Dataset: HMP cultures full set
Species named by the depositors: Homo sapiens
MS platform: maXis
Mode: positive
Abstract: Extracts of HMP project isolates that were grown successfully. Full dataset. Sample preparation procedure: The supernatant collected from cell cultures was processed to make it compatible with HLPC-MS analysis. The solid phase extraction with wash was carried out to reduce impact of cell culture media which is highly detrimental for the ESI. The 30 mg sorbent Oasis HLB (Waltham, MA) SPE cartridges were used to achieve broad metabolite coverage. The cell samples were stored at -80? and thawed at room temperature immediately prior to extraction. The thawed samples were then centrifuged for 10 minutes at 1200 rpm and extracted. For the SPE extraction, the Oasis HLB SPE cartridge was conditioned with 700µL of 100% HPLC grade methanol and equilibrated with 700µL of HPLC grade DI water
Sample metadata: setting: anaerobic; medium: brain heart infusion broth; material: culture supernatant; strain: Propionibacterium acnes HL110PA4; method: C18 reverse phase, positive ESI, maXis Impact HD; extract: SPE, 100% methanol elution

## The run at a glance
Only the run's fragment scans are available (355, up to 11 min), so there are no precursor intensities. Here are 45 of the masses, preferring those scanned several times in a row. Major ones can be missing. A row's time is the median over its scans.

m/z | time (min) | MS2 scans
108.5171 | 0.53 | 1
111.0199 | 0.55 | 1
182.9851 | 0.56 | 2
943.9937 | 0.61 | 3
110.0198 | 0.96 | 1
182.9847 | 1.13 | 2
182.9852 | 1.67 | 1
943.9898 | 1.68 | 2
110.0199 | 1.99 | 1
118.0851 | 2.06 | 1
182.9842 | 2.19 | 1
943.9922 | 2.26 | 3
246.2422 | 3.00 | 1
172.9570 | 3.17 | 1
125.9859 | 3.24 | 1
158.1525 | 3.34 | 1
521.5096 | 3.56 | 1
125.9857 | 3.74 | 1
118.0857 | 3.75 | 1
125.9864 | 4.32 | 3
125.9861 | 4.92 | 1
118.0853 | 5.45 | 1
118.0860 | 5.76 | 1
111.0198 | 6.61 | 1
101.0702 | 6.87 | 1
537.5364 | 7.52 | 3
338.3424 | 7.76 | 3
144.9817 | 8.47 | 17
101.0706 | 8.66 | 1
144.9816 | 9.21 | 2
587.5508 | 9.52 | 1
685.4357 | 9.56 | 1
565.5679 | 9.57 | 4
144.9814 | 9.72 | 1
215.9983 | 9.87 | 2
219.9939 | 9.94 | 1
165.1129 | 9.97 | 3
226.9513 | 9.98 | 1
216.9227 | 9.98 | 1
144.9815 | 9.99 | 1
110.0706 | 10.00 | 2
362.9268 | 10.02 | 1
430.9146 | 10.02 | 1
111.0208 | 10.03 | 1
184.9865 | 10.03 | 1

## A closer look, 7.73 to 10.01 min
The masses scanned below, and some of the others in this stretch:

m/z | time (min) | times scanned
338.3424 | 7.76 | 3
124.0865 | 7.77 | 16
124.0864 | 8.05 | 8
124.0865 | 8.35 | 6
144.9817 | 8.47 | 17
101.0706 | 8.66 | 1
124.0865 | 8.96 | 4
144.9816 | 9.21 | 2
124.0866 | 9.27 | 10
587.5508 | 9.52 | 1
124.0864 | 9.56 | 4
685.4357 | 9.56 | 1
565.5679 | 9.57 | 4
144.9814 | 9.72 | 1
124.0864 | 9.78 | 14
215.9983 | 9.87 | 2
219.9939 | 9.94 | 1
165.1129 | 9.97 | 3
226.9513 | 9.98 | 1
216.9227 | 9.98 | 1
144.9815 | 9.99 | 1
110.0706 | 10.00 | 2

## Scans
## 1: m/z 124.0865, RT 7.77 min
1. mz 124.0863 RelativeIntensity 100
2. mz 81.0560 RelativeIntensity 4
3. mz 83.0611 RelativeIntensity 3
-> The ion is C6H10N3+.
Fragment ions:
  124.0863 C6H10N3+ precursor
  83.0611 C4H7N2+ (loss of C2H3N)

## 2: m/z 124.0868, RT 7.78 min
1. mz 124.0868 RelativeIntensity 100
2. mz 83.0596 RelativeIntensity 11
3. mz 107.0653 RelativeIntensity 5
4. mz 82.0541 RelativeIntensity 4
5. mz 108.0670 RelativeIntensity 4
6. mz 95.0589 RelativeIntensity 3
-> The ion is C6H10N3+.
Fragment ions:
  124.0868 C6H10N3+ precursor
  108.0670 C6H8N2+•
  95.0589 C5H7N2+ (loss of CH3N)
  83.0596 C4H7N2+ (loss of C2H3N)

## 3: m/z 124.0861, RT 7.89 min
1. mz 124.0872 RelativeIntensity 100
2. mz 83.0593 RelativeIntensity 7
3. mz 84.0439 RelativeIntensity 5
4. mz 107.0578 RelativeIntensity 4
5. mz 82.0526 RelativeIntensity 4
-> The ion is C6H10N3+.
Fragment ions:
  124.0872 C6H10N3+ precursor
  83.0593 C4H7N2+ (loss of C2H3N)

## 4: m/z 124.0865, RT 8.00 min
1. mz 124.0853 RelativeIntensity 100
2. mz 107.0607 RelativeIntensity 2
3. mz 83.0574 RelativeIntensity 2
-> The ion is C6H10N3+.
Fragment ions:
  124.0853 C6H10N3+ precursor
  107.0607 C6H7N2+ (loss of NH3)

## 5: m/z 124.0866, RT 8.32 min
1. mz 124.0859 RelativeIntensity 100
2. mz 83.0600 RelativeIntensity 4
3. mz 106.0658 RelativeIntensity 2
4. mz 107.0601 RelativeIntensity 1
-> The ion is C6H10N3+.
Fragment ions:
  124.0859 C6H10N3+ precursor
  107.0601 C6H7N2+ (loss of NH3)
  83.0600 C4H7N2+ (loss of C2H3N)

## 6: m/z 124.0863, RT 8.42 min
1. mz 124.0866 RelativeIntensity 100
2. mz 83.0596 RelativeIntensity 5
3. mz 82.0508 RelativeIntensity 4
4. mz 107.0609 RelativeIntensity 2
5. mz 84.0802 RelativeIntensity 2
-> The ion is C6H10N3+.
Fragment ions:
  124.0866 C6H10N3+ precursor
  107.0609 C6H7N2+ (loss of NH3)
  84.0802 C5H10N+ (loss of CN2)
  83.0596 C4H7N2+ (loss of C2H3N)

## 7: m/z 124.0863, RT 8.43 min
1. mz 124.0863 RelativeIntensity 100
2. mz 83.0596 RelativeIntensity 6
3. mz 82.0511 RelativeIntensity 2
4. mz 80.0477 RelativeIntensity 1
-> The ion is C6H10N3+.
Fragment ions:
  124.0863 C6H10N3+ precursor
  83.0596 C4H7N2+ (loss of C2H3N)

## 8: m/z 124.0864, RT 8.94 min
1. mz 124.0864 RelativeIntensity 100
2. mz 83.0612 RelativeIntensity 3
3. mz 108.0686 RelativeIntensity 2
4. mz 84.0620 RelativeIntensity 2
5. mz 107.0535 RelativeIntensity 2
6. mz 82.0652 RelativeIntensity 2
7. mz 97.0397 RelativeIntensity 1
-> The ion is C6H10N3+.
Fragment ions:
  124.0864 C6H10N3+ precursor
  108.0686 C6H8N2+•
  83.0612 C4H7N2+ (loss of C2H3N)
  82.0652 C5H8N+ (loss of CH2N2)

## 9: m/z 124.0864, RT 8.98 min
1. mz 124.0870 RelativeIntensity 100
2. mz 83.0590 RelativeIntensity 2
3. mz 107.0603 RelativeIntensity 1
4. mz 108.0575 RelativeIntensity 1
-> The ion is C6H10N3+.
Fragment ions:
  124.0870 C6H10N3+ precursor
  107.0603 C6H7N2+ (loss of NH3)
  83.0590 C4H7N2+ (loss of C2H3N)

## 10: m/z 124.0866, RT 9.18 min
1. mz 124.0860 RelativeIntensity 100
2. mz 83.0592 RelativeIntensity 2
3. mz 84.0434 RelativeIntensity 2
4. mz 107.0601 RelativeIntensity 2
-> The ion is C6H10N3+.
Fragment ions:
  124.0860 C6H10N3+ precursor
  107.0601 C6H7N2+ (loss of NH3)
  83.0592 C4H7N2+ (loss of C2H3N)

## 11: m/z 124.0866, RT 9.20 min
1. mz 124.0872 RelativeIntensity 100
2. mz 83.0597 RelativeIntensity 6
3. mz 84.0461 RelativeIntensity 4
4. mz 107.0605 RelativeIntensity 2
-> The ion is C6H10N3+.
Fragment ions:
  124.0872 C6H10N3+ precursor
  107.0605 C6H7N2+ (loss of NH3)
  83.0597 C4H7N2+ (loss of C2H3N)

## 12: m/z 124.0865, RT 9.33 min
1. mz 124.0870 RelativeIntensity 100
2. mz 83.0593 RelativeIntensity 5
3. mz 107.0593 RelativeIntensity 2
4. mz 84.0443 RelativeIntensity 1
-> The ion is C6H10N3+.
Fragment ions:
  124.0870 C6H10N3+ precursor
  107.0593 C6H7N2+ (loss of NH3)
  83.0593 C4H7N2+ (loss of C2H3N)

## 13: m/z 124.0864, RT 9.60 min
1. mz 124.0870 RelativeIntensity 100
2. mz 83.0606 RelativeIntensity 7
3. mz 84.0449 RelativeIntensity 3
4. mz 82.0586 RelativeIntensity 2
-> The ion is C6H10N3+.
Fragment ions:
  124.0870 C6H10N3+ precursor
  83.0606 C4H7N2+ (loss of C2H3N)

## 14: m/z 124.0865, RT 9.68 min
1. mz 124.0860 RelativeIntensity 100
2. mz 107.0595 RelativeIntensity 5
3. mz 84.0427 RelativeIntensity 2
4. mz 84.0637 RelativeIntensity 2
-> Ion C6H10N3+, likely [M+H]+ of C6H9N3; structure open.
Fragment ions:
  124.0860 C6H10N3+ precursor
  107.0595 C6H7N2+ (loss of NH3)

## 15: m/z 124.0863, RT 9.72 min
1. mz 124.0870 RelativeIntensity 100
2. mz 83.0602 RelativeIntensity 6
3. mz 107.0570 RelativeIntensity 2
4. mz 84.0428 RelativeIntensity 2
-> The ion is C6H10N3+.
Fragment ions:
  124.0870 C6H10N3+ precursor
  83.0602 C4H7N2+ (loss of C2H3N)

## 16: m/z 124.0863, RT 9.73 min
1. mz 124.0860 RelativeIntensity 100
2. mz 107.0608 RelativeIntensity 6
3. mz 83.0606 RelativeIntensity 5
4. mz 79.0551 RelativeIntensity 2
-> The ion is C6H10N3+.
Fragment ions:
  124.0860 C6H10N3+ precursor
  107.0608 C6H7N2+ (loss of NH3)
  83.0606 C4H7N2+ (loss of C2H3N)

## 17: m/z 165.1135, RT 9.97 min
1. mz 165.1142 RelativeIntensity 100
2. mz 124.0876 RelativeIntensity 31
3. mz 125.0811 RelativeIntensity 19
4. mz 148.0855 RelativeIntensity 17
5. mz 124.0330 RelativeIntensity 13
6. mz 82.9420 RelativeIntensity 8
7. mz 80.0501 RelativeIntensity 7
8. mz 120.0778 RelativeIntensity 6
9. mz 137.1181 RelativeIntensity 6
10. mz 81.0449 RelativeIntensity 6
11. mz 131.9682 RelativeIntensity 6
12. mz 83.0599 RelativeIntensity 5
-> The ion is C8H13N4+.
Fragment ions:
  165.1142 C8H13N4+ precursor
  148.0855 C8H10N3+ (loss of NH3)
  125.0811 C5H9N4+ (loss of C3H4)
  124.0876 C6H10N3+ (loss of C2H3N)
  83.0599 C4H7N2+ (loss of C4H6N2)
  81.0449 C4H5N2+ (loss of C4H8N2)
  80.0501 C5H6N+ (loss of C3H7N3)

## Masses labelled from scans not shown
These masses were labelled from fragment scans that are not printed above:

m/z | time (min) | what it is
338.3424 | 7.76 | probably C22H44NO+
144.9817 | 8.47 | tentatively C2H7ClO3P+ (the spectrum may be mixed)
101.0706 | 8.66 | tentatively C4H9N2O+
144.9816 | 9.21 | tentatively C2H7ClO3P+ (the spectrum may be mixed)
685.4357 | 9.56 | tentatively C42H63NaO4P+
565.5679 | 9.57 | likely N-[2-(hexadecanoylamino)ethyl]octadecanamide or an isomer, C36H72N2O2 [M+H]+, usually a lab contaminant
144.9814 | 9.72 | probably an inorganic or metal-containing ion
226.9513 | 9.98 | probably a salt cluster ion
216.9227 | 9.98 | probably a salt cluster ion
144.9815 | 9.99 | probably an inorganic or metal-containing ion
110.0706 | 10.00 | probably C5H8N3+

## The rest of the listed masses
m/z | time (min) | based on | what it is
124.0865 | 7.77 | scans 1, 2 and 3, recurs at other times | C6H10N3+ (perhaps background, or a peak's tail)
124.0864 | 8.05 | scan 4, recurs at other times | C6H10N3+ (perhaps background, or a peak's tail)
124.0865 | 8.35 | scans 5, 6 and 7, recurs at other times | C6H10N3+ (perhaps background, or a peak's tail)
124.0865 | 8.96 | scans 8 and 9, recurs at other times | C6H10N3+ (perhaps background, or a peak's tail)
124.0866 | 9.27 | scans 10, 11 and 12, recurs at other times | C6H10N3+ (perhaps background, or a peak's tail)
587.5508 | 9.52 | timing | probably [M+Na]+ of the molecule that gives 565.5679 (likely N-[2-(hexadecanoylamino)ethyl]octadecanamide or an isomer), usually a lab contaminant
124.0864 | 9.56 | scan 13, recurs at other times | C6H10N3+ (perhaps background, or a peak's tail)
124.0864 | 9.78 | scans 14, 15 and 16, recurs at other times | probably C6H9N3 [M+H]+ (perhaps background, or a peak's tail)
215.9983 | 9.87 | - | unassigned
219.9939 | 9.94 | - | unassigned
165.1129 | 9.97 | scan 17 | C8H13N4+

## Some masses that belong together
- At 9.57 min, 2 masses probably come from one molecule, likely N-[2-(hexadecanoylamino)ethyl]octadecanamide or an isomer (C36H72N2O2), usually a lab contaminant: 565.5679 [M+H]+ and 587.5508 [M+Na]+.